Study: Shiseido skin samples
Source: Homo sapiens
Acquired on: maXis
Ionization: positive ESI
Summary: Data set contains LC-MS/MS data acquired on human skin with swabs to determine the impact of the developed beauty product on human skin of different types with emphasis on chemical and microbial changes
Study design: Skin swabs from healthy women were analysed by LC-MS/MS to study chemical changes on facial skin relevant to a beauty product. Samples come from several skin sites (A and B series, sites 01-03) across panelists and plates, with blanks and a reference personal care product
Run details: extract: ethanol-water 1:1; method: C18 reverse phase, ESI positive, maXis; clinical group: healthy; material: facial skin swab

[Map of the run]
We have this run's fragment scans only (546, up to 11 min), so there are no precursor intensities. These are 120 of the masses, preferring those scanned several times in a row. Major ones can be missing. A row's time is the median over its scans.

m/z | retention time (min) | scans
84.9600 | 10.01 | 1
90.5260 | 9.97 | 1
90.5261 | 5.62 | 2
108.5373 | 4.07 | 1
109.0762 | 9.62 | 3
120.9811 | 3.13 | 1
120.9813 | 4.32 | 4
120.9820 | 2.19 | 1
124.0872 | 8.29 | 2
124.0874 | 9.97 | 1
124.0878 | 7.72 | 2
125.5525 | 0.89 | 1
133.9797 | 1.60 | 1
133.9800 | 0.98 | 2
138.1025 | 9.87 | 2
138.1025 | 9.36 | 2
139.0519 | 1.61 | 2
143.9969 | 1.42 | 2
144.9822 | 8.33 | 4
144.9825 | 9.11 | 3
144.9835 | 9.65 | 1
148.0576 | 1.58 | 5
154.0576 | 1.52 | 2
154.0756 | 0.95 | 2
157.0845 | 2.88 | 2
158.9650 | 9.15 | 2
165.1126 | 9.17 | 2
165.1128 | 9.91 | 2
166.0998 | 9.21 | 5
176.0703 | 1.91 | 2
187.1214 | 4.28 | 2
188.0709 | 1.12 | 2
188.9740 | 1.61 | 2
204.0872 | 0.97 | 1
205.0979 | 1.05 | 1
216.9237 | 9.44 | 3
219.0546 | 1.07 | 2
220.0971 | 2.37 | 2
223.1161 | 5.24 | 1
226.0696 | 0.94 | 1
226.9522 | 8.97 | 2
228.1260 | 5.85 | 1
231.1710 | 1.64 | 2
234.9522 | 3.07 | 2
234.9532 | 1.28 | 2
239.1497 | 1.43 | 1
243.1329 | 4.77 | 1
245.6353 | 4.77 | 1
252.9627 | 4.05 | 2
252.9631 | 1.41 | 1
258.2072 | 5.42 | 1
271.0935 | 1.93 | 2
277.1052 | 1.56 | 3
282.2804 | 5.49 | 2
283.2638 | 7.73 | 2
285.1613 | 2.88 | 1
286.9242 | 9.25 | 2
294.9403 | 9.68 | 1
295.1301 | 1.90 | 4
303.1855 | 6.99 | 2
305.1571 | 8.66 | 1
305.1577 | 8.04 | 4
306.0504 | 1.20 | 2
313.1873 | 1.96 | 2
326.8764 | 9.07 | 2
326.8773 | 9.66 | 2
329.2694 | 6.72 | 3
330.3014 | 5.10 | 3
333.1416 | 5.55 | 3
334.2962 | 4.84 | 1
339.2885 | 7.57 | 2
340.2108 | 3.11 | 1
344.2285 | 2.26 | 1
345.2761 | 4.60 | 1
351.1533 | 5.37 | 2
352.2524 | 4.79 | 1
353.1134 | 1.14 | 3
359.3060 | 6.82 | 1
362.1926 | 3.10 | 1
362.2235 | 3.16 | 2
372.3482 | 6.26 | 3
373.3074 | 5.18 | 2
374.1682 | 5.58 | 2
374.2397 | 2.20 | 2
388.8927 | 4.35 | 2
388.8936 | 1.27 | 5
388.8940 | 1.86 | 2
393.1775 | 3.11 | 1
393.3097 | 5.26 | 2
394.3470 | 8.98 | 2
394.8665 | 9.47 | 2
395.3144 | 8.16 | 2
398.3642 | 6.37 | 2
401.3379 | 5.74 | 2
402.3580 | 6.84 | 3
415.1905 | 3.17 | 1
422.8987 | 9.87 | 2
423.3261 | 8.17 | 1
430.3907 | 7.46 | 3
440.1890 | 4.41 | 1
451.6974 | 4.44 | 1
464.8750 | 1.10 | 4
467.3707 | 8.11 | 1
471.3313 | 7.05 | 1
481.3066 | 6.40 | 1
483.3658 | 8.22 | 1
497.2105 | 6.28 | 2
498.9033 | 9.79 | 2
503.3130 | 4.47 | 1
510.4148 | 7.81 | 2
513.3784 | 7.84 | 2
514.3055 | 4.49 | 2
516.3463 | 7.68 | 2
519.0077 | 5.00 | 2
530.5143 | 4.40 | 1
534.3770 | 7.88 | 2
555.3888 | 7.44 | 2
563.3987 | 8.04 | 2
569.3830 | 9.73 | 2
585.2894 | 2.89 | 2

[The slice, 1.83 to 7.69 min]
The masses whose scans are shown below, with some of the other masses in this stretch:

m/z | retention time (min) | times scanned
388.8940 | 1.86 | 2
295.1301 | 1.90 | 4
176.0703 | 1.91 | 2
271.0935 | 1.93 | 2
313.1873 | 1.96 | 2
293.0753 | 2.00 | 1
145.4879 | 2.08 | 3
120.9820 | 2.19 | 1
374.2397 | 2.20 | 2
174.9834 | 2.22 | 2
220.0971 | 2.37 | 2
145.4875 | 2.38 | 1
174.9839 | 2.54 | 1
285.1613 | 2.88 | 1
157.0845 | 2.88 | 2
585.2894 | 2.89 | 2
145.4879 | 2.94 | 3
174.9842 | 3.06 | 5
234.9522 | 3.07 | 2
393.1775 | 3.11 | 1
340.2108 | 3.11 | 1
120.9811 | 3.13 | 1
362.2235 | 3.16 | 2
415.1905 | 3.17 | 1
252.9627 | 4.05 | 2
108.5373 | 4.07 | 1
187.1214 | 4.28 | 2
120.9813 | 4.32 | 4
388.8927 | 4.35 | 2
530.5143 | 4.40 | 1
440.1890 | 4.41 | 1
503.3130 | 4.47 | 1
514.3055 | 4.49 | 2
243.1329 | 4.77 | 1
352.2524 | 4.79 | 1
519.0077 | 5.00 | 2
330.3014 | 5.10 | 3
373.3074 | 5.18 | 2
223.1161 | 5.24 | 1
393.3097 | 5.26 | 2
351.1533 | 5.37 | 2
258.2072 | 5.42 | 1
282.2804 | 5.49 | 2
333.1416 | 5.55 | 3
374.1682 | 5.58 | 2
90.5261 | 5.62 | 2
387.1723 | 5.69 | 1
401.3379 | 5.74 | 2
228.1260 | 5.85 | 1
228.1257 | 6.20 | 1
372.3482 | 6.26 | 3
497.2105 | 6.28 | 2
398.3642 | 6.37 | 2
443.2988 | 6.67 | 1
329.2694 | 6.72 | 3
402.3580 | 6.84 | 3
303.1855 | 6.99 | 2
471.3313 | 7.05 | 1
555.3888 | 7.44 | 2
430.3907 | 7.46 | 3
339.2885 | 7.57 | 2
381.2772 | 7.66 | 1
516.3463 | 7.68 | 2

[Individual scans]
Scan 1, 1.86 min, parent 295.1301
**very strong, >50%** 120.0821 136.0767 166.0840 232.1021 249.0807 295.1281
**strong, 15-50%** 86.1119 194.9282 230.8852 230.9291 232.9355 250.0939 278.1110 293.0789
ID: The ion is C14H19N2O5+. This scan alone may not settle the call. Much of the strong signal is not assigned to this ion.

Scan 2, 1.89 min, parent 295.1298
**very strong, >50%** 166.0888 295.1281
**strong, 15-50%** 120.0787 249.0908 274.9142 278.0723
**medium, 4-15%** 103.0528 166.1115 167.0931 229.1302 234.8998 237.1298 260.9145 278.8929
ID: Precursor loses C5H7NO3 to 166.0888. The ion is C14H19N2O5+. This scan alone may not settle the call.

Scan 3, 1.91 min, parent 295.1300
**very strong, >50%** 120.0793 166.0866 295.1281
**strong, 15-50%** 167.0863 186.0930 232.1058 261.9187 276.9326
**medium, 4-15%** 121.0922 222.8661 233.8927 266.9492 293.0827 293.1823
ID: Precursor loses C5H7NO3 to 166.0866. Assigned product ions: 166.0866 C9H12NO2+, 120.0793 C8H10N+. Tentatively Glutamylphenylalanine, NC(CCC(=O)NC(Cc1ccccc1)C(=O)O)C(=O)O (C14H18N2O5, [M+H]+). Confidence 0.56.
Structure candidates for C14H18N2O5 [M+H]+, most likely first:
0.56 Glutamylphenylalanine, NC(CCC(=O)NC(Cc1ccccc1)C(=O)O)C(=O)O
0.04 4-amino-4-[(1-carboxy-2-phenylethyl)carbamoyl]butanoic acid, NC(CCC(=O)O)C(=O)NC(Cc1ccccc1)C(=O)O
0.04 CC(=O)NC(CO)C(=O)NC(Cc1ccccc1)C(=O)O
0.36 not listed

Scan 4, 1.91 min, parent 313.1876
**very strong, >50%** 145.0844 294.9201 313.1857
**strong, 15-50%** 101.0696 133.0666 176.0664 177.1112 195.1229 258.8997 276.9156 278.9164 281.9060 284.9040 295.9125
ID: The ion is C13H29O8+. This scan alone may not settle the call. Much of the strong signal is not assigned to this ion.

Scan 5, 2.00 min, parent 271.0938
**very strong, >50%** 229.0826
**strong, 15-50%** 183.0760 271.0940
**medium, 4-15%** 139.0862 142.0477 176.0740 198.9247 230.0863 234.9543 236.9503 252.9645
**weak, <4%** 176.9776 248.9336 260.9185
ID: Precursor loses C2H2O to 229.0826. Formula candidates: C11H15N2O6+, score 0.08.

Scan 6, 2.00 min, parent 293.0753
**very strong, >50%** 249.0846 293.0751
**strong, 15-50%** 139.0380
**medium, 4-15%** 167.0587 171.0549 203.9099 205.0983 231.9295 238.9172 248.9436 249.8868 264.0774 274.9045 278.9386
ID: Precursor loses CO2 to 249.0846. Likely formula C11H14N2O6 ([M+Na]+, ion C11H14N2NaO6+). This ion alone may not settle the call. Confidence 0.83.

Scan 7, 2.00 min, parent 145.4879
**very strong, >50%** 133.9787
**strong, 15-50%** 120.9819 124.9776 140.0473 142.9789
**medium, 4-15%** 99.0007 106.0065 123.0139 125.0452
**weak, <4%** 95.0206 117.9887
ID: Reads as inorganic or metal-containing ion. This scan alone may not settle the call. Confidence 0.71.

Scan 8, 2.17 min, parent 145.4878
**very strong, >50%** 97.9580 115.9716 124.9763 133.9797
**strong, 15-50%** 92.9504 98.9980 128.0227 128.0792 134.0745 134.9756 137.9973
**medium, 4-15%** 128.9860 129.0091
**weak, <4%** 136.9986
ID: Reads as inorganic or metal-containing ion. This scan alone may not settle the call. Confidence 0.71.

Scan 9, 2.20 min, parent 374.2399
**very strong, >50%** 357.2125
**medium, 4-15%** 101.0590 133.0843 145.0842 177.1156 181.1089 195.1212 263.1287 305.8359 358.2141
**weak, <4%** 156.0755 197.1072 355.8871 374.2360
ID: Precursor loses NH3 to 357.2125. Best ion formula, uncertain: C15H36NO9+. This ion alone may not settle the call. Confidence 0.66.

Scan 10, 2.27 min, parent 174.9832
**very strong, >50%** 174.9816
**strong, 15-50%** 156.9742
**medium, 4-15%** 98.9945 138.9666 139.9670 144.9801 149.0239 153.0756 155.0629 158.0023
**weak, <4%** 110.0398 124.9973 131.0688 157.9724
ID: Reads as inorganic or metal-containing ion. This scan alone may not settle the call. Confidence 0.65.

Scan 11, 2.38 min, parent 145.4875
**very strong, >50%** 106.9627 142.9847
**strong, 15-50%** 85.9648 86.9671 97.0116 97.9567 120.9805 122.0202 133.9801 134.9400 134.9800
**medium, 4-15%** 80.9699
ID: Reads as inorganic or metal-containing ion. This scan alone may not settle the call. Confidence 0.67.

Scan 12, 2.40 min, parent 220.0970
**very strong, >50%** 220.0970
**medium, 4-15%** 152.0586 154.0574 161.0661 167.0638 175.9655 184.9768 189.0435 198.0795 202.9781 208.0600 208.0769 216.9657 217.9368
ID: Best ion formula, uncertain: C12H14NO3+. This scan alone may not settle the call.

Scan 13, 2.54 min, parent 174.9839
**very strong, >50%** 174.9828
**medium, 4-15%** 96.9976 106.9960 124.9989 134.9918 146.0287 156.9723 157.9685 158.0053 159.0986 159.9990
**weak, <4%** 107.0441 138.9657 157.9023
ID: Reads as inorganic or metal-containing ion. This scan alone may not settle the call. Confidence 0.70.

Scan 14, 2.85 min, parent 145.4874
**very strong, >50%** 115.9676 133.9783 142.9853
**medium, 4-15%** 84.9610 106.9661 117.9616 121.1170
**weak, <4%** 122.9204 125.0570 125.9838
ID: Reads as inorganic or metal-containing ion. Confidence 0.80.

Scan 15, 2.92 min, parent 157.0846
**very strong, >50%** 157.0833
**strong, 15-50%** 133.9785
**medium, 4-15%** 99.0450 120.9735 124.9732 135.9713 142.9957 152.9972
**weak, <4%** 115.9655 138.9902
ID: Best ion formula, uncertain: C6H14NaO3+. This scan alone may not settle the call.

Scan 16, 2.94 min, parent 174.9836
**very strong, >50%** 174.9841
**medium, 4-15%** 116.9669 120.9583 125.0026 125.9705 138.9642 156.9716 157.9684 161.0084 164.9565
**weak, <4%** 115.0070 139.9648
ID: Reads as inorganic or metal-containing ion. This scan alone may not settle the call. Confidence 0.76.

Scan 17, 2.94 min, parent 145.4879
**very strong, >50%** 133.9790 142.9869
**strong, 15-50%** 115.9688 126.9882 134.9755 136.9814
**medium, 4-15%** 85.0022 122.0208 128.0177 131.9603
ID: Reads as inorganic or metal-containing ion. Confidence 0.80.

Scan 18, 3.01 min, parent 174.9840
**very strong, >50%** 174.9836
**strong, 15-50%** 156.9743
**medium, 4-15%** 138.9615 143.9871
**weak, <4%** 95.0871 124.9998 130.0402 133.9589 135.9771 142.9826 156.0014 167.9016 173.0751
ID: Reads as inorganic or metal-containing ion. This scan alone may not settle the call. Confidence 0.75.

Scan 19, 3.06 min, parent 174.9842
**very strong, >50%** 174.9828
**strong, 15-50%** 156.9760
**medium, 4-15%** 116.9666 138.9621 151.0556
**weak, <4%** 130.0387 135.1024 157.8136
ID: Reads as inorganic or metal-containing ion. Confidence 0.80.

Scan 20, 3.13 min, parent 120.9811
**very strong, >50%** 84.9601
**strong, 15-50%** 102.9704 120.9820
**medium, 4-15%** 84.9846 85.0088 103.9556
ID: Reads as inorganic or metal-containing ion. This scan alone may not settle the call. Confidence 0.73.

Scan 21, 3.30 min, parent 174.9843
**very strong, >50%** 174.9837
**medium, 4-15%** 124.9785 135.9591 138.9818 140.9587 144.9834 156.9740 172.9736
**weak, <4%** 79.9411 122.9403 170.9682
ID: Reads as inorganic or metal-containing ion. This scan alone may not settle the call. Confidence 0.75.

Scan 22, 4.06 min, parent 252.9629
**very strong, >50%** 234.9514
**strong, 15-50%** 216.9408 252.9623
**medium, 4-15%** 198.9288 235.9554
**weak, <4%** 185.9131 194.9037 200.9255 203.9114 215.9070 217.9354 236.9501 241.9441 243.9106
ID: Reads as inorganic or metal-containing ion. Confidence 0.80.

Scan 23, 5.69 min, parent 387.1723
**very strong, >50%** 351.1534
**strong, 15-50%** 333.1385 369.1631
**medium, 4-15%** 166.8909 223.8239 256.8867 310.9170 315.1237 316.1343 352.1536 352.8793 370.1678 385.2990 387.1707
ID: Precursor loses H2O to 369.1631, 2 H2O to 351.1534, 3 H2O to 333.1385. Formula candidates: C24H23N2O3+, score 0.20.

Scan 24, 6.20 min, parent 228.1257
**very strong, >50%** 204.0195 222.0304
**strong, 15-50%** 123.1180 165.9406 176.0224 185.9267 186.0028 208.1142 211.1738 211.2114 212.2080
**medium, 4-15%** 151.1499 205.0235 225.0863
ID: Fragments with one fitting formula: 151.1499 C11H19+, 123.1180 C9H15+.

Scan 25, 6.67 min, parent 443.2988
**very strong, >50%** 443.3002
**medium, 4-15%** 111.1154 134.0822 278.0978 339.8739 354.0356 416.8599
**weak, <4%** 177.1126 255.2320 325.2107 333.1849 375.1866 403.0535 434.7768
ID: Fragments with one fitting formula: 111.1154 C8H15+.

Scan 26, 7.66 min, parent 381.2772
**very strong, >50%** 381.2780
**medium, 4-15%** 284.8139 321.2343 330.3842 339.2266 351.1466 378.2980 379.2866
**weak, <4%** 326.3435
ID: [M+H]+ of C22H32N6, probably CCCN(CCC)c1cc(C)nc2c(-c3cnc(N(C)C)cc3C)c(C)nn12.

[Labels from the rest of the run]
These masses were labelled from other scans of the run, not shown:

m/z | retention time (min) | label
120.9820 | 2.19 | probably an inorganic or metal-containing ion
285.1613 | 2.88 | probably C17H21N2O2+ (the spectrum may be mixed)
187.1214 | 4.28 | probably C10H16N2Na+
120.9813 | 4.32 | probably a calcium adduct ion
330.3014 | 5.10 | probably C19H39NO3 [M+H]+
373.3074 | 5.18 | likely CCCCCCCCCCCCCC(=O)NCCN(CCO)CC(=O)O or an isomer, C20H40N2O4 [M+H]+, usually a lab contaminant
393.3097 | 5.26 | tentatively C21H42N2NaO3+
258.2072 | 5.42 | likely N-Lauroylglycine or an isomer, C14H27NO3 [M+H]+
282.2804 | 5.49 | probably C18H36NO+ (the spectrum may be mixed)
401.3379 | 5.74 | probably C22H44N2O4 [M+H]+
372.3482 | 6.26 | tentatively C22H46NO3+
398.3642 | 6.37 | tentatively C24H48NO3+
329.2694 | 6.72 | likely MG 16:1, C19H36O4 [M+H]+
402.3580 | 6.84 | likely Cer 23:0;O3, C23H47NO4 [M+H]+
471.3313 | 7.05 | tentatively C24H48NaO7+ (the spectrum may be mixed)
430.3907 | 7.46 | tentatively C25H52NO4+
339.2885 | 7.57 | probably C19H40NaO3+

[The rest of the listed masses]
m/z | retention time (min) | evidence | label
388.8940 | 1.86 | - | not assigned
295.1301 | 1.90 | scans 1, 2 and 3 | tentatively Glutamylphenylalanine, C14H18N2O5 [M+H]+
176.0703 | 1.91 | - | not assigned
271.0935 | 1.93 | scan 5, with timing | probably [M+H]+ of the molecule that gives 293.0753 (C11H14N2O6)
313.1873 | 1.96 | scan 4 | probably C13H29O8+ (the spectrum may be mixed)
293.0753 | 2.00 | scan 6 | probably C11H14N2O6 [M+Na]+
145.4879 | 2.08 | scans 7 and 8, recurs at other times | probably an inorganic or metal-containing ion (perhaps background, or a peak's tail)
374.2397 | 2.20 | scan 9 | tentatively C15H36NO9+
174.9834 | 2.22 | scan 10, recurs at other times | probably an inorganic or metal-containing ion (perhaps background, or a peak's tail)
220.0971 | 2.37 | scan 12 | tentatively C12H14NO3+
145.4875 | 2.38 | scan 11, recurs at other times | probably an inorganic or metal-containing ion (perhaps background, or a peak's tail)
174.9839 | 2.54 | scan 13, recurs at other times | probably an inorganic or metal-containing ion (perhaps background, or a peak's tail)
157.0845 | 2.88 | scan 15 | tentatively C6H14NaO3+
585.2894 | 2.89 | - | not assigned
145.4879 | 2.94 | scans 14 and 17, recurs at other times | probably an inorganic or metal-containing ion (perhaps background, or a peak's tail)
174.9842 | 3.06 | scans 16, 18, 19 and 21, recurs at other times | probably an inorganic or metal-containing ion (perhaps background, or a peak's tail)
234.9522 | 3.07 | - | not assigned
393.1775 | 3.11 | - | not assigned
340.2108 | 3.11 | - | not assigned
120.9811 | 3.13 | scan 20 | probably an inorganic or metal-containing ion
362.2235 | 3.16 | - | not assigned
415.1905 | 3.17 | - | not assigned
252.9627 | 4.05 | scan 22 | probably an inorganic or metal-containing ion
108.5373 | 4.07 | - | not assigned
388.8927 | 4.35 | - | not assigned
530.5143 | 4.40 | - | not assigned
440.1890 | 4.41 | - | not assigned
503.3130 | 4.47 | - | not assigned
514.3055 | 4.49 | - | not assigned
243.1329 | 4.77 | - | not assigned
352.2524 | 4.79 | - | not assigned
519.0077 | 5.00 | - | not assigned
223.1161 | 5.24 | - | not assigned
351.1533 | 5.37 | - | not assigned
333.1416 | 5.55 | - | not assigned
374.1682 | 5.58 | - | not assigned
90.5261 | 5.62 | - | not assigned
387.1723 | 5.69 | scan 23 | not assigned
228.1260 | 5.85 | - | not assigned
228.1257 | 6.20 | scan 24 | not assigned
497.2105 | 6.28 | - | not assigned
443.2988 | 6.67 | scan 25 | not assigned
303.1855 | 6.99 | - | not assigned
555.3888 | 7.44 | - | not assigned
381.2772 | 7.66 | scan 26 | likely CCCN(CCC)c1cc(C)nc2c(-c3cnc(N(C)C)cc3C)c(C)nn12, C22H32N6 [M+H]+
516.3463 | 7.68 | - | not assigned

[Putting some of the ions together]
- At 2.00 min, 2 masses probably come from one molecule, C11H14N2O6: 293.0753 [M+Na]+ and 271.0935 [M+H]+.